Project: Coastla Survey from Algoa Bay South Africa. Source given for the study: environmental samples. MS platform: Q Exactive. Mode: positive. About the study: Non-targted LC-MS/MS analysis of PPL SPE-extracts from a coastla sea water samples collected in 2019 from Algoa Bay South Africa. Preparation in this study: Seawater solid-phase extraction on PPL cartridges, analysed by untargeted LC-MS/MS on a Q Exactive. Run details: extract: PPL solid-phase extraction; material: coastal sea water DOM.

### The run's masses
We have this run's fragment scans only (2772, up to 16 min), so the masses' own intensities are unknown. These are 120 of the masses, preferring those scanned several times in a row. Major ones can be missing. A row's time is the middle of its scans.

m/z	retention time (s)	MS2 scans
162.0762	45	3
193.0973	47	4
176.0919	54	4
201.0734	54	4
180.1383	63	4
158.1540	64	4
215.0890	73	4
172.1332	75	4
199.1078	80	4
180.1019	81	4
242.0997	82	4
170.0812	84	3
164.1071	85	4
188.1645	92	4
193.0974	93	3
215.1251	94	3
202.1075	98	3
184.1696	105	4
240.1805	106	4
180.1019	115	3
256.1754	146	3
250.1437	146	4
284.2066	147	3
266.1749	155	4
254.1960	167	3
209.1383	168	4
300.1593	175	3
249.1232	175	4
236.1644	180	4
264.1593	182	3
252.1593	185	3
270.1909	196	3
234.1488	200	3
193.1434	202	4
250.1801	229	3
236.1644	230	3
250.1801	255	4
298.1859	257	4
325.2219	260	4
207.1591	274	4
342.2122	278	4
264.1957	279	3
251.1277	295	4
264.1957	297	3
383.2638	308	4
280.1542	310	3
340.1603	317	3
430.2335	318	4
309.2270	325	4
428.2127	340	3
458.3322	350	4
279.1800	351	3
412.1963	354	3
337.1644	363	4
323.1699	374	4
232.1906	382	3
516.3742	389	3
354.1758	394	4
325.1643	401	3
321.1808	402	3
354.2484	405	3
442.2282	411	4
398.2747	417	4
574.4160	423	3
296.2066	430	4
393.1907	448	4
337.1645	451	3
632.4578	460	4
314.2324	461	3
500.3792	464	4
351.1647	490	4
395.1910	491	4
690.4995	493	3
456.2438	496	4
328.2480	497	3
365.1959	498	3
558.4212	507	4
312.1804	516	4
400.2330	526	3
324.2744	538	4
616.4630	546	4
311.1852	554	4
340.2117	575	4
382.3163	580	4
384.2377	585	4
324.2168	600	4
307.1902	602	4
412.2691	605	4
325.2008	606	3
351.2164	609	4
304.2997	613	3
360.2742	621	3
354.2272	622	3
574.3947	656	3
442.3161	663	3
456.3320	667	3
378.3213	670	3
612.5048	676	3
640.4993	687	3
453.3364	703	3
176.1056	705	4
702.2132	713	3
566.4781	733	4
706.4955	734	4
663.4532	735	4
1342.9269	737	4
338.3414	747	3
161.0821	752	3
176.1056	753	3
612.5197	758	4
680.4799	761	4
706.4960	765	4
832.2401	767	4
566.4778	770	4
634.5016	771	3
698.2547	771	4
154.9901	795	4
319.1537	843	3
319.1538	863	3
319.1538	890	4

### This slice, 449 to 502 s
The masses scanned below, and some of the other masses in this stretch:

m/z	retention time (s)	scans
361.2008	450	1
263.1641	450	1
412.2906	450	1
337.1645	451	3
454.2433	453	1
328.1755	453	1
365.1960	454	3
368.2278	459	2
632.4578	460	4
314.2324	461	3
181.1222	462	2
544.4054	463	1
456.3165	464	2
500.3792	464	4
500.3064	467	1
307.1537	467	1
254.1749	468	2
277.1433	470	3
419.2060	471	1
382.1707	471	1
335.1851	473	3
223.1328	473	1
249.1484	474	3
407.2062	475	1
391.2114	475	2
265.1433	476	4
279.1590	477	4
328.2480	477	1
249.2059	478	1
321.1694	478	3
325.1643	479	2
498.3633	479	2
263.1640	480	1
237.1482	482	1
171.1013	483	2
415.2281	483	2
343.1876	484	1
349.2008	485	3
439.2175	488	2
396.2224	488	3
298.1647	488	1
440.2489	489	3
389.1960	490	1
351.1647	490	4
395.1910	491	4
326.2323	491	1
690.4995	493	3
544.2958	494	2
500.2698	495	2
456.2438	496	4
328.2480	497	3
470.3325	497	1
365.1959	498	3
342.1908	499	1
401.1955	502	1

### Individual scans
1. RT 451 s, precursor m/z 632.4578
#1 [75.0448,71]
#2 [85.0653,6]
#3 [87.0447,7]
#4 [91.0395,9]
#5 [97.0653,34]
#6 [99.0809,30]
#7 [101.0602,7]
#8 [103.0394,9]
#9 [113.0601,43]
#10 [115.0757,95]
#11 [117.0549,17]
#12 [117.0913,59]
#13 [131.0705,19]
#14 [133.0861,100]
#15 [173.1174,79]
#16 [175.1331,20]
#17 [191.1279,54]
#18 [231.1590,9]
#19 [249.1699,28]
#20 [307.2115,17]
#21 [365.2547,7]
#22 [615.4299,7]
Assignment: [M+NH4]+ of C30H62O12; a weak lead is CC(O)COC(C)COC(C)COC(COCC(C)OCC(C)OC(C)CO)COCC(C)OCC(C)OC(C)CO or something close to it.
Annotated peaks: 75.0448 C3H7O2+; 85.0653 C5H9O+; 87.0447 C4H7O2+; 91.0395 C3H7O3+; 97.0653 C6H9O+; 99.0809 C6H11O+; 101.0602 C5H9O2+; 103.0394 C4H7O3+; 113.0601 C6H9O2+; 115.0757 C6H11O2+; 117.0549 C5H9O3+; 117.0913 C6H13O2+; 131.0705 C6H11O3+; 173.1174 C9H17O3+; 175.1331 C9H19O3+; 191.1279 C9H19O4+; 231.1590 C12H23O4+; 249.1699 C12H25O5+; 307.2115 C15H31O6+

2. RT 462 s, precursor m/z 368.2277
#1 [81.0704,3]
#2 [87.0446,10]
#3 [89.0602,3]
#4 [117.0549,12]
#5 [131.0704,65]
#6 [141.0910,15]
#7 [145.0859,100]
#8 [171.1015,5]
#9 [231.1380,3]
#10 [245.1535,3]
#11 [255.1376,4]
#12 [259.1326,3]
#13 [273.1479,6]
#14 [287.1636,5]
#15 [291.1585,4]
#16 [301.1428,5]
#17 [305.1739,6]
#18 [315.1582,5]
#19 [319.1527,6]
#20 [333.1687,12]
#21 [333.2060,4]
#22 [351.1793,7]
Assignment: Best ion formula, uncertain: C16H34NO8+. A better scan would help confirm this.
Annotated peaks: 87.0446 C4H7O2+; 117.0549 C5H9O3+; 131.0704 C6H11O3+; 141.0910 C8H13O2+; 171.1015 C9H15O3+

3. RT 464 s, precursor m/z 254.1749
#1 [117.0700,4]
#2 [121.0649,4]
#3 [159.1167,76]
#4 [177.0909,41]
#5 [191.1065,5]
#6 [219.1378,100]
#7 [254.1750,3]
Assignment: Ion formula C14H24NO3+; adduct and structure open. Class: Prenol lipids.
Annotated peaks: 121.0649 C8H9O+ (loss of C6H15NO2); 159.1167 C12H15+; 177.0909 C11H13O2+; 191.1065 C12H15O2+; 219.1378 C14H19O2+ (loss of H2O + NH3); 254.1750 precursor

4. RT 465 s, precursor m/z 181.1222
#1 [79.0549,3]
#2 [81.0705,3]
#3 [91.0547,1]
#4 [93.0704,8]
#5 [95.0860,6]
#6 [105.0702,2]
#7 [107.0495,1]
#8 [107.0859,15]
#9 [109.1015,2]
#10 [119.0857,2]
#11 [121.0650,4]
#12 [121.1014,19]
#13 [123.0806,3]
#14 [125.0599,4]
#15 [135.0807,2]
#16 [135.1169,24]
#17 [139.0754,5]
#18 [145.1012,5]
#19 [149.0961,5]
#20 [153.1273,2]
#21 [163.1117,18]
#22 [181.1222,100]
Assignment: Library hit: Dihydroactinidiolide; C11H16O2; [M+H]+; CC1(C)CCCC2(C)OC(=O)C=C12. Stereochemistry is not determined.
Annotated peaks: 79.0549 C6H7+ (loss of C5H10O2); 81.0705 C6H9+ (loss of C5H8O2); 91.0547 C7H7+ (loss of C4H10O2); 93.0704 C7H9+ (loss of C4H8O2); 95.0860 C7H11+ (loss of C4H6O2); 105.0702 C8H9+ (loss of C3H8O2); 107.0495 C7H7O+ (loss of C4H10O); 107.0859 C8H11+ (loss of C3H6O2); 109.1015 C8H13+ (loss of C3H4O2); 119.0857 C9H11+ (loss of C2H6O2); 121.0650 C8H9O+ (loss of C3H8O); 123.0806 C8H11O+ (loss of C3H6O); 125.0599 C7H9O2+ (loss of C4H8); 135.1169 C10H15+ (loss of CH2O2); 139.0754 C8H11O2+ (loss of C3H6); 153.1273 C10H17O+ (loss of CO); 163.1117 C11H15O+ (loss of H2O); 181.1222 precursor

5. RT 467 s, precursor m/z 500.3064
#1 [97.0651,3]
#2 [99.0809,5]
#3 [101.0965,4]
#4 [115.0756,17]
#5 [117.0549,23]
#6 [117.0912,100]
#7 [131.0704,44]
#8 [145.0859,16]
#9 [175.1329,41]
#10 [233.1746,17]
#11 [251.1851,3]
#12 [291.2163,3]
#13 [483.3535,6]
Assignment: Best ion formula, uncertain: C22H46NO11+.
Annotated peaks: 99.0809 C6H11O+; 101.0965 C6H13O+; 115.0756 C6H11O2+; 117.0549 C5H9O3+; 117.0912 C6H13O2+; 131.0704 C6H11O3+; 175.1329 C9H19O3+; 233.1746 C12H25O4+

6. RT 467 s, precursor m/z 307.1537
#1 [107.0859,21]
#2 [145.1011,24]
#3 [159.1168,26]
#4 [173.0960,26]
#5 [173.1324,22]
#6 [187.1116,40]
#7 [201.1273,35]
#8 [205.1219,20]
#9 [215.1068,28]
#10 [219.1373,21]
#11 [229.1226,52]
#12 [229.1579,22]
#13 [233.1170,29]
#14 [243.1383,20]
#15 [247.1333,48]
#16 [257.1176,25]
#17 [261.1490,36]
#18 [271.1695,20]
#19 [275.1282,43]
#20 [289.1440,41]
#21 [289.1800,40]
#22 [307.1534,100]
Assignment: Ion formula C17H23O5+; adduct and structure open.
Annotated peaks: 107.0859 C8H11+; 159.1168 C12H15+ (loss of C5H8O5); 173.0960 C12H13O+ (loss of C5H10O4); 173.1324 C13H17+ (loss of C4H6O5); 187.1116 C13H15O+ (loss of C4H8O4); 201.1273 C14H17O+ (loss of C3H6O4); 205.1219 C13H17O2+ (loss of C4H6O3); 215.1068 C14H15O2+ (loss of C3H8O3); 219.1373 C14H19O2+ (loss of C3H4O3); 229.1226 C15H17O2+ (loss of C2H6O3); 233.1170 C14H17O3+ (loss of C3H6O2); 243.1383 C16H19O2+ (loss of CH2O2 + H2O); 247.1333 C15H19O3+ (loss of C2H4O2); 257.1176 C16H17O3+; 261.1490 C16H21O3+ (loss of CH2O2); 275.1282 C16H19O4+ (loss of CH4O); 289.1440 C17H21O4+ (loss of H2O); 307.1534 precursor

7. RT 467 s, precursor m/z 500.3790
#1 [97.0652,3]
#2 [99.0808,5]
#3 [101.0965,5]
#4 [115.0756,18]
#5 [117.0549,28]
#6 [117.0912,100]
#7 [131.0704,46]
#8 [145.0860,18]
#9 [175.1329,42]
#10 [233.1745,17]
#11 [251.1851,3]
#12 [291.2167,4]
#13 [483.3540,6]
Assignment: [M+NH4]+ of C24H50O9; probably PPG (8), CC(O)COC(C)COC(C)COC(C)COC(C)COC(C)COC(C)COC(C)CO or a near isomer. Class: Organooxygen compounds.
Annotated peaks: 99.0808 C6H11O+; 101.0965 C6H13O+; 115.0756 C6H11O2+; 117.0549 C5H9O3+; 117.0912 C6H13O2+; 131.0704 C6H11O3+; 175.1329 C9H19O3+; 233.1745 C12H25O4+; 483.3540 C24H51O9+ (loss of NH3)
Chance of each structure for C24H50O9 [M+NH4]+: PPG (8), CC(O)COC(C)COC(C)COC(C)COC(C)COC(C)COC(C)COC(C)CO: 0.22; OCCCOCCCOCCCOCCCOCCCOCCCOCCCOCCCO: 0.10; other: 0.68

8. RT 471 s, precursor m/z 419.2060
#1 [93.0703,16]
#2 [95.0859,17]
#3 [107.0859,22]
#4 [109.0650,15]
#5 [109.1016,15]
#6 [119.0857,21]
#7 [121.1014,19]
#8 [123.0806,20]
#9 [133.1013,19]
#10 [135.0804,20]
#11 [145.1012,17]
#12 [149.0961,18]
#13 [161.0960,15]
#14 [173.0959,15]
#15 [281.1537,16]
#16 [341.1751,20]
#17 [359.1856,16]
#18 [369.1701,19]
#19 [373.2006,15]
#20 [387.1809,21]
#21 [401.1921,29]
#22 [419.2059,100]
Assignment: C23H31O7+; most likely C23H30O7 as [M+H]+. No structure assigned.
Annotated peaks: 93.0703 C7H9+; 95.0859 C7H11+; 107.0859 C8H11+; 109.0650 C7H9O+; 109.1016 C8H13+; 119.0857 C9H11+; 123.0806 C8H11O+; 149.0961 C10H13O+; 161.0960 C11H13O+; 173.0959 C12H13O+; 281.1537 C19H21O2+ (loss of C4H10O5); 341.1751 C21H25O4+ (loss of C2H6O3); 359.1856 C21H27O5+ (loss of C2H4O2); 369.1701 C22H25O5+; 373.2006 C22H29O5+ (loss of CH2O2); 387.1809 C22H27O6+ (loss of CH4O); 419.2059 precursor

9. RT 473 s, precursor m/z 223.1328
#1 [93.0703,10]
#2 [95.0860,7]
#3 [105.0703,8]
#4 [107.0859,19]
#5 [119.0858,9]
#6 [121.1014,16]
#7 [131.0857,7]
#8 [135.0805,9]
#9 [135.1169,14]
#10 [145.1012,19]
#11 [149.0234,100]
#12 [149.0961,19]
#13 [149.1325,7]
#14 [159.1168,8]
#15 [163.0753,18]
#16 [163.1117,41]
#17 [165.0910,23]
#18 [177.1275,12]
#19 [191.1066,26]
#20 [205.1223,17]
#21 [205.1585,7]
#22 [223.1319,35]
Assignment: C13H19O3+; most likely C13H18O3 as [M+H]+. No structure assigned.
Annotated peaks: 93.0703 C7H9+ (loss of C6H10O3); 95.0860 C7H11+ (loss of C6H8O3); 105.0703 C8H9+ (loss of C5H10O3); 107.0859 C8H11+ (loss of C5H8O3); 119.0858 C9H11+ (loss of C4H8O3); 131.0857 C10H11+ (loss of C3H8O3); 135.1169 C10H15+ (loss of C3H4O3); 149.0961 C10H13O+ (loss of C3H6O2); 149.1325 C11H17+ (loss of C2H2O3); 159.1168 C12H15+ (loss of CH2O2 + H2O); 163.0753 C10H11O2+ (loss of C3H8O); 163.1117 C11H15O+ (loss of C2H4O2); 165.0910 C10H13O2+ (loss of C3H6O); 177.1275 C12H17O+ (loss of CH2O2); 191.1066 C12H15O2+ (loss of CH4O); 205.1223 C13H17O2+ (loss of H2O); 223.1319 precursor

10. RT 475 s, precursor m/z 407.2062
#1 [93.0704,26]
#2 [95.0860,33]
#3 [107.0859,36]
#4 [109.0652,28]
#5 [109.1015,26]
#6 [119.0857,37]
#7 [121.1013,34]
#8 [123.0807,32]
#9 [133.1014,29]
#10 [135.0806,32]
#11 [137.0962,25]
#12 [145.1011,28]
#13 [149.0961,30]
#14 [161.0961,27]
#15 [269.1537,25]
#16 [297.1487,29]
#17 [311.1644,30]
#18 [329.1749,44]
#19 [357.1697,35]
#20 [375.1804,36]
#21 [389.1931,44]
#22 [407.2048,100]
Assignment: C22H31O7+; most likely C22H30O7 as [M+H]+. No structure assigned.
Annotated peaks: 93.0704 C7H9+; 95.0860 C7H11+; 107.0859 C8H11+; 109.0652 C7H9O+; 109.1015 C8H13+; 119.0857 C9H11+; 123.0807 C8H11O+; 137.0962 C9H13O+; 149.0961 C10H13O+; 161.0961 C11H13O+; 269.1537 C18H21O2+ (loss of C4H10O5); 297.1487 C19H21O3+; 311.1644 C20H23O3+; 329.1749 C20H25O4+ (loss of C2H6O3); 357.1697 C21H25O5+; 375.1804 C21H27O6+ (loss of CH4O); 407.2048 precursor

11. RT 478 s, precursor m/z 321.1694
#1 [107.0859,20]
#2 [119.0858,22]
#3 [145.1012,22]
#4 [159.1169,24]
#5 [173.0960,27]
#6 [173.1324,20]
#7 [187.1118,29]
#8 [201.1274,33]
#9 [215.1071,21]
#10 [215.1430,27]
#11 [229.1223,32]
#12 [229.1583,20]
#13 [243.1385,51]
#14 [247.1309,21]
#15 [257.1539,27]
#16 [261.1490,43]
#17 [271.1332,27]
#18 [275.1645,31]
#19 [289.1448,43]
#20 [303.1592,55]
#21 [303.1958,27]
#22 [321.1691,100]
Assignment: C18H25O5+; most likely C18H24O5 as [M+H]+. No structure assigned.
Annotated peaks: 107.0859 C8H11+; 119.0858 C9H11+; 159.1169 C12H15+ (loss of C6H10O5); 173.0960 C12H13O+ (loss of C6H12O4); 173.1324 C13H17+ (loss of C5H8O5); 187.1118 C13H15O+ (loss of C5H10O4); 201.1274 C14H17O+ (loss of C4H8O4); 215.1071 C14H15O2+ (loss of C4H10O3); 215.1430 C15H19O+ (loss of C3H6O4); 229.1223 C15H17O2+ (loss of C3H8O3); 229.1583 C16H21O+ (loss of C2H4O4); 243.1385 C16H19O2+ (loss of C2H6O3); 257.1539 C17H21O2+ (loss of CH2O2 + H2O); 261.1490 C16H21O3+ (loss of C2H4O2); 271.1332 C17H19O3+; 275.1645 C17H23O3+ (loss of CH2O2); 303.1592 C18H23O4+ (loss of H2O); 321.1691 precursor

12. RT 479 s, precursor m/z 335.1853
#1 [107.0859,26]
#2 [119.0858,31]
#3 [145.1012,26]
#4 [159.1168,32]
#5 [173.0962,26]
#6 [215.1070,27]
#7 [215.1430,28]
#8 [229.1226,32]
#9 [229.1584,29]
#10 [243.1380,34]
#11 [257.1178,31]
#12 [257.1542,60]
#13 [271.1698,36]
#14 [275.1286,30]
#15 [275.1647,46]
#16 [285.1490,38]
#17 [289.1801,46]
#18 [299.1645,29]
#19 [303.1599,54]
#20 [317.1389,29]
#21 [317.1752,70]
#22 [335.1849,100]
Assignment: Ion formula C19H27O5+; adduct and structure open.
Annotated peaks: 107.0859 C8H11+; 119.0858 C9H11+; 159.1168 C12H15+ (loss of C7H12O5); 173.0962 C12H13O+ (loss of C7H14O4); 215.1070 C14H15O2+ (loss of C5H12O3); 215.1430 C15H19O+ (loss of C4H8O4); 229.1226 C15H17O2+ (loss of C4H10O3); 229.1584 C16H21O+ (loss of C3H6O4); 243.1380 C16H19O2+ (loss of C3H8O3); 257.1178 C16H17O3+; 257.1542 C17H21O2+ (loss of C2H6O3); 271.1698 C18H23O2+ (loss of CH2O2 + H2O); 275.1286 C16H19O4+ (loss of C3H8O); 275.1647 C17H23O3+ (loss of C2H4O2); 285.1490 C18H21O3+; 289.1801 C18H25O3+ (loss of CH2O2); 299.1645 C19H23O3+ (loss of 2 H2O); 303.1599 C18H23O4+ (loss of CH4O); 317.1752 C19H25O4+ (loss of H2O); 335.1849 precursor

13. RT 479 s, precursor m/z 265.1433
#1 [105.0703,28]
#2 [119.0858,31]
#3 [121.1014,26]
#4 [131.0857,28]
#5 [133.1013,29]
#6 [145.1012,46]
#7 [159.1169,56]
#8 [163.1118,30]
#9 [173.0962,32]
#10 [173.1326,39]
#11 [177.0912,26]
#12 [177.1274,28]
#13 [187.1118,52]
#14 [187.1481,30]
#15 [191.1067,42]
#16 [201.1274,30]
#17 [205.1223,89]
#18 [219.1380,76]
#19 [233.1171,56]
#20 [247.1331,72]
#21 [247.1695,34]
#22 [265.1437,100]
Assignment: Ion formula C15H21O4+; adduct and structure open.
Annotated peaks: 105.0703 C8H9+ (loss of C7H12O4); 119.0858 C9H11+ (loss of C6H10O4); 131.0857 C10H11+ (loss of C5H10O4); 159.1169 C12H15+ (loss of C3H6O4); 163.1118 C11H15O+ (loss of C4H6O3); 173.0962 C12H13O+ (loss of C3H8O3); 173.1326 C13H17+ (loss of C2H4O4); 177.0912 C11H13O2+ (loss of C4H8O2); 177.1274 C12H17O+ (loss of C3H4O3); 187.1118 C13H15O+ (loss of C2H6O3); 187.1481 C14H19+ (loss of CH2O4); 191.1067 C12H15O2+ (loss of C3H6O2); 201.1274 C14H17O+ (loss of CH2O2 + H2O); 205.1223 C13H17O2+ (loss of C2H4O2); 219.1380 C14H19O2+ (loss of CH2O2); 233.1171 C14H17O3+ (loss of CH4O); 247.1331 C15H19O3+ (loss of H2O); 265.1437 precursor

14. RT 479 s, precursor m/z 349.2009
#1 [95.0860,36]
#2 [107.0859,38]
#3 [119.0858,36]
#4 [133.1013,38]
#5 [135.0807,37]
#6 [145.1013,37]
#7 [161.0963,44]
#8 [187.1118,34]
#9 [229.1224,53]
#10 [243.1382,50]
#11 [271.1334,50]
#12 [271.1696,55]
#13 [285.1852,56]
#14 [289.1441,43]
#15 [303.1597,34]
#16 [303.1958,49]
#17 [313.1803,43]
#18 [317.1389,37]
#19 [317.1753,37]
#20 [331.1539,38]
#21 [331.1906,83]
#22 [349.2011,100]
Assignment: C20H29O5+; most likely C20H28O5 as [M+H]+. No structure assigned.
Annotated peaks: 95.0860 C7H11+; 107.0859 C8H11+; 119.0858 C9H11+; 161.0963 C11H13O+ (loss of C9H16O4); 187.1118 C13H15O+ (loss of C7H14O4); 229.1224 C15H17O2+ (loss of C5H12O3); 243.1382 C16H19O2+ (loss of C4H10O3); 271.1334 C17H19O3+; 271.1696 C18H23O2+ (loss of C2H6O3); 285.1852 C19H25O2+ (loss of CH2O2 + H2O); 289.1441 C17H21O4+ (loss of C3H8O); 303.1597 C18H23O4+ (loss of C2H6O); 303.1958 C19H27O3+ (loss of CH2O2); 313.1803 C20H25O3+ (loss of 2 H2O); 317.1753 C19H25O4+ (loss of CH4O); 331.1906 C20H27O4+ (loss of H2O); 349.2011 precursor

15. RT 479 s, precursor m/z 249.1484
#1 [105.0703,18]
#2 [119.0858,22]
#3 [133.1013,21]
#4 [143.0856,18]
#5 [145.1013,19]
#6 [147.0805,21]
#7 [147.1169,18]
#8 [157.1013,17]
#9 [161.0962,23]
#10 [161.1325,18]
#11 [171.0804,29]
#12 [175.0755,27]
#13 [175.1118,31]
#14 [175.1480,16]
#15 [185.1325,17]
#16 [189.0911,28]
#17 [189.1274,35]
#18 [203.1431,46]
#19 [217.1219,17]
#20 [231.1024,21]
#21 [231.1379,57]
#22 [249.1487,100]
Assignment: Ion formula C15H21O3+; adduct and structure open.
Annotated peaks: 105.0703 C8H9+ (loss of C7H12O3); 119.0858 C9H11+ (loss of C6H10O3); 143.0856 C11H11+ (loss of C4H10O3); 147.0805 C10H11O+ (loss of C5H10O2); 147.1169 C11H15+ (loss of C4H6O3); 157.1013 C12H13+ (loss of C3H8O3); 161.0962 C11H13O+ (loss of C4H8O2); 161.1325 C12H17+ (loss of C3H4O3); 171.0804 C12H11O+; 175.0755 C11H11O2+ (loss of C4H10O); 175.1118 C12H15O+ (loss of C3H6O2); 175.1480 C13H19+ (loss of C2H2O3); 185.1325 C14H17+ (loss of CH2O2 + H2O); 189.0911 C12H13O2+ (loss of C3H8O); 189.1274 C13H17O+ (loss of C2H4O2); 203.1431 C14H19O+ (loss of CH2O2); 217.1219 C14H17O2+ (loss of CH4O); 231.1379 C15H19O2+ (loss of H2O); 249.1487 precursor

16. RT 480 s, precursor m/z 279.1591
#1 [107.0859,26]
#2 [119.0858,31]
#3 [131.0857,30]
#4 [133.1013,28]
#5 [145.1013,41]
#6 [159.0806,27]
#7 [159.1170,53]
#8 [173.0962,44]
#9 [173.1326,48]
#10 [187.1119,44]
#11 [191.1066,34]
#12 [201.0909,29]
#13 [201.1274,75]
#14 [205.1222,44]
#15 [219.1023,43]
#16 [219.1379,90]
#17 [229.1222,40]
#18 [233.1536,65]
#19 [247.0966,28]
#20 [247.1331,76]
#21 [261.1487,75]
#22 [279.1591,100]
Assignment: C16H23O4+; most likely C16H22O4 as [M+H]+. No structure assigned.
Annotated peaks: 107.0859 C8H11+ (loss of C8H12O4); 119.0858 C9H11+ (loss of C7H12O4); 131.0857 C10H11+ (loss of C6H12O4); 159.0806 C11H11O+ (loss of C5H12O3); 159.1170 C12H15+ (loss of C4H8O4); 173.0962 C12H13O+ (loss of C4H10O3); 173.1326 C13H17+ (loss of C3H6O4); 187.1119 C13H15O+ (loss of C3H8O3); 191.1066 C12H15O2+ (loss of C4H8O2); 201.0909 C13H13O2+; 201.1274 C14H17O+ (loss of C2H6O3); 205.1222 C13H17O2+ (loss of C3H6O2); 219.1023 C13H15O3+ (loss of C3H8O); 219.1379 C14H19O2+ (loss of C2H4O2); 229.1222 C15H17O2+; 233.1536 C15H21O2+ (loss of CH2O2); 247.1331 C15H19O3+ (loss of CH4O); 261.1487 C16H21O3+ (loss of H2O); 279.1591 precursor

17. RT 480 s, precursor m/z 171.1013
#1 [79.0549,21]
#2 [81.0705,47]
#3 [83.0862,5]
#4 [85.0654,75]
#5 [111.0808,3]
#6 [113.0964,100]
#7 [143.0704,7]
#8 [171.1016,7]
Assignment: Ion formula C9H15O3+; adduct and structure open.
Annotated peaks: 79.0549 C6H7+ (loss of C3H8O3); 81.0705 C6H9+ (loss of C3H6O3); 83.0862 C6H11+ (loss of C3H4O3); 85.0654 C5H9O+ (loss of C4H6O2); 113.0964 C7H13O+ (loss of C2H2O2); 143.0704 C7H11O3+ (loss of C2H4); 171.1016 precursor

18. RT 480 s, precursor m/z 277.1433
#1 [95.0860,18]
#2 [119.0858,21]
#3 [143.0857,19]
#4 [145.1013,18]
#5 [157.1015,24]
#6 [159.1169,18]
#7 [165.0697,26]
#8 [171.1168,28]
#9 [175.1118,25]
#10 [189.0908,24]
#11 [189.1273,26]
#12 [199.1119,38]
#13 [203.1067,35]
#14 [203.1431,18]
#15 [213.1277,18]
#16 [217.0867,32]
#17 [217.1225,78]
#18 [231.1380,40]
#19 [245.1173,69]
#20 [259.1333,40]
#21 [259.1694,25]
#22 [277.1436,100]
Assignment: Ion formula C16H21O4+; adduct and structure open.
Annotated peaks: 95.0860 C7H11+ (loss of C9H10O4); 119.0858 C9H11+ (loss of C7H10O4); 143.0857 C11H11+ (loss of C5H10O4); 157.1015 C12H13+ (loss of C4H8O4); 159.1169 C12H15+ (loss of C4H6O4); 165.0697 C13H9+; 171.1168 C13H15+ (loss of C3H6O4); 175.1118 C12H15O+ (loss of C4H6O3); 189.0908 C12H13O2+ (loss of C4H8O2); 189.1273 C13H17O+ (loss of C3H4O3); 199.1119 C14H15O+ (loss of C2H6O3); 203.1067 C13H15O2+ (loss of C3H6O2); 203.1431 C14H19O+ (loss of C2H2O3); 213.1277 C15H17O+ (loss of CH2O2 + H2O); 217.0867 C13H13O3+ (loss of C3H8O); 217.1225 C14H17O2+ (loss of C2H4O2); 231.1380 C15H19O2+ (loss of CH2O2); 245.1173 C15H17O3+ (loss of CH4O); 259.1333 C16H19O3+ (loss of H2O); 277.1436 precursor

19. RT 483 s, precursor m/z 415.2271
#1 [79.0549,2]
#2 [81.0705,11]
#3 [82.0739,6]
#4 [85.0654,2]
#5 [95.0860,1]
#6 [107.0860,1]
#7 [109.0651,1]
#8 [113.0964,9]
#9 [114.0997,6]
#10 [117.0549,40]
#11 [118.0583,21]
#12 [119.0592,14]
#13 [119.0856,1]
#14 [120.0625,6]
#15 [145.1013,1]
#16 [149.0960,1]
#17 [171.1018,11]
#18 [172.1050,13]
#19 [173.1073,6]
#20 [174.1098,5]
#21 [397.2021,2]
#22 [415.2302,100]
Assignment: By mass alone: 171.1018 C9H15O3+, 117.0549 C5H9O3+, 113.0964 C7H13O+.

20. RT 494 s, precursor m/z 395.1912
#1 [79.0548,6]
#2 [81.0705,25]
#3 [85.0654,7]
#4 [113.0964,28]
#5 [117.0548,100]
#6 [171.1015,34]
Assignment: Best ion formula, uncertain: C17H31O10+. Another ion of the same compound would help confirm this.
Annotated peaks: 79.0548 C6H7+; 81.0705 C6H9+; 85.0654 C5H9O+; 113.0964 C7H13O+; 117.0548 C5H9O3+; 171.1015 C9H15O3+

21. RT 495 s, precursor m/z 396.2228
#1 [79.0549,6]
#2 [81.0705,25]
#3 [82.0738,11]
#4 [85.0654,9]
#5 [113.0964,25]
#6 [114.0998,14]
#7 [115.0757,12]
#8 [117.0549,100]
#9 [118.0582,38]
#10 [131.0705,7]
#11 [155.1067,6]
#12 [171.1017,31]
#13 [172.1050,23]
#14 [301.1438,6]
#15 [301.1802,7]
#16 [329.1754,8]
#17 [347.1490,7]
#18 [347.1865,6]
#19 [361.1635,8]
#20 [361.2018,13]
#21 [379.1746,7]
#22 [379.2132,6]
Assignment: By mass alone: 171.1017 C9H15O3+, 155.1067 C9H15O2+, 131.0705 C6H11O3+, 117.0549 C5H9O3+, 115.0757 C6H11O2+, 113.0964 C7H13O+.

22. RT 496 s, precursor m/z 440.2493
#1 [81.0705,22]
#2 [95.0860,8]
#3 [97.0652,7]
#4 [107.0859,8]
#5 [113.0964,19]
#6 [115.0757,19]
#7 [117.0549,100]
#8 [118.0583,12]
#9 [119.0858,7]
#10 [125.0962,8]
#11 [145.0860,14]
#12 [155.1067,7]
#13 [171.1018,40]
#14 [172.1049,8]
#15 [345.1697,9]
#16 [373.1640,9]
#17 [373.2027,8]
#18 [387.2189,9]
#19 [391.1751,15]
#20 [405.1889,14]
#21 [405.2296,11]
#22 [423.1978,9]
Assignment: Best ion formula, uncertain: C19H38NO10+. Another ion of the same compound would help confirm this.
Annotated peaks: 81.0705 C6H9+; 95.0860 C7H11+; 97.0652 C6H9O+; 107.0859 C8H11+; 113.0964 C7H13O+; 115.0757 C6H11O2+; 117.0549 C5H9O3+; 119.0858 C9H11+; 125.0962 C8H13O+; 155.1067 C9H15O2+; 171.1018 C9H15O3+

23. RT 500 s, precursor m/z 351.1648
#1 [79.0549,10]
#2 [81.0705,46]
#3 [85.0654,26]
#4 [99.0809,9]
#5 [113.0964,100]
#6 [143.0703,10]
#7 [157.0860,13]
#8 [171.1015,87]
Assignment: Best ion formula, uncertain: C15H27O9+. Another ion of the same compound would help confirm this.
Annotated peaks: 79.0549 C6H7+; 81.0705 C6H9+; 85.0654 C5H9O+; 99.0809 C6H11O+; 113.0964 C7H13O+; 143.0703 C7H11O3+; 157.0860 C8H13O3+ (loss of C7H14O6); 171.1015 C9H15O3+ (loss of C6H12O6)

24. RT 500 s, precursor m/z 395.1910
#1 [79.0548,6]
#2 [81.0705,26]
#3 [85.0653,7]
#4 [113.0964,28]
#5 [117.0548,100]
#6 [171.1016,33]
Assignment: Best ion formula, uncertain: C17H31O10+. Another ion of the same compound would help confirm this.
Annotated peaks: 79.0548 C6H7+; 81.0705 C6H9+; 85.0653 C5H9O+; 113.0964 C7H13O+; 117.0548 C5H9O3+; 171.1016 C9H15O3+

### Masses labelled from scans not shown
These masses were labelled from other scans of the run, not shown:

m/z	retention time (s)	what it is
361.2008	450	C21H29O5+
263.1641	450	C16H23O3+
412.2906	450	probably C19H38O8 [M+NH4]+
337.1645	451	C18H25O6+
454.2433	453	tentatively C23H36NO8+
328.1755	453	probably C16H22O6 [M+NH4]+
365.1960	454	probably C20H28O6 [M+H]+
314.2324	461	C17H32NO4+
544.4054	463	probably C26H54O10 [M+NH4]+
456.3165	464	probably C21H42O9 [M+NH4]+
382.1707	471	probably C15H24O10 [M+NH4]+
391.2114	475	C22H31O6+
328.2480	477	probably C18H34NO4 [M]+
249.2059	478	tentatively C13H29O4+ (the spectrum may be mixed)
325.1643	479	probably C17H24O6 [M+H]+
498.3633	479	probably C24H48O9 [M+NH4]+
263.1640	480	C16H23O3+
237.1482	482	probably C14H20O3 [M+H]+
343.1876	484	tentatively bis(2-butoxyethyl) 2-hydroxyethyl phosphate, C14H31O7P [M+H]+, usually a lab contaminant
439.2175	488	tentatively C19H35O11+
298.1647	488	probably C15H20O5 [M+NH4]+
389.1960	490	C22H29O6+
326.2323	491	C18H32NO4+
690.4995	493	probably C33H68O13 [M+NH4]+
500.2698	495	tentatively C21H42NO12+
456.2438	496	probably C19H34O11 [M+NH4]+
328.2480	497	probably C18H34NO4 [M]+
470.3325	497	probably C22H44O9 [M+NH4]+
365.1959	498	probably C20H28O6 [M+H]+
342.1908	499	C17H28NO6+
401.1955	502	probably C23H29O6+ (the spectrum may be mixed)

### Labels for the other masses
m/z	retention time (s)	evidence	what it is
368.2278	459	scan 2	tentatively C16H34NO8+
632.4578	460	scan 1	tentatively CC(O)COC(C)COC(C)COC(COCC(C)OCC(C)OC(C)CO)COCC(C)OCC(C)OC(C)CO or an isomer, C30H62O12 [M+NH4]+, usually a lab contaminant
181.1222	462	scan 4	putatively Dihydroactinidiolide, C11H16O2 [M+H]+
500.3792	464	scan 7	likely PPG (8) or an isomer, C24H50O9 [M+NH4]+, usually a lab contaminant
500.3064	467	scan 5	tentatively C22H46NO11+
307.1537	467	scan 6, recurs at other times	C17H23O5+ (perhaps background, or a peak's tail)
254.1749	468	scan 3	C14H24NO3+
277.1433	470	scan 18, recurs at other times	C16H21O4+ (perhaps background, or a peak's tail)
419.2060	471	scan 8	probably C23H30O7 [M+H]+
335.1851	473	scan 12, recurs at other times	C19H27O5+ (perhaps background, or a peak's tail)
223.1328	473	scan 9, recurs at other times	probably C13H18O3 [M+H]+ (perhaps background, or a peak's tail)
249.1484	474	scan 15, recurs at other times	C15H21O3+ (perhaps background, or a peak's tail)
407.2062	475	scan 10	probably C22H30O7 [M+H]+
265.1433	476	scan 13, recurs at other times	C15H21O4+ (perhaps background, or a peak's tail)
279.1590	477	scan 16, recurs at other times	probably C16H22O4 [M+H]+ (perhaps background, or a peak's tail)
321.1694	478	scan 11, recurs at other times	probably C18H24O5 [M+H]+ (perhaps background, or a peak's tail)
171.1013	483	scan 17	C9H15O3+
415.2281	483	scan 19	unknown
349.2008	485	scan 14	probably C20H28O5 [M+H]+
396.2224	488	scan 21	unknown
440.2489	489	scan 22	tentatively C19H38NO10+
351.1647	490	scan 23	tentatively C15H27O9+
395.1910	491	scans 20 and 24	tentatively C17H31O10+
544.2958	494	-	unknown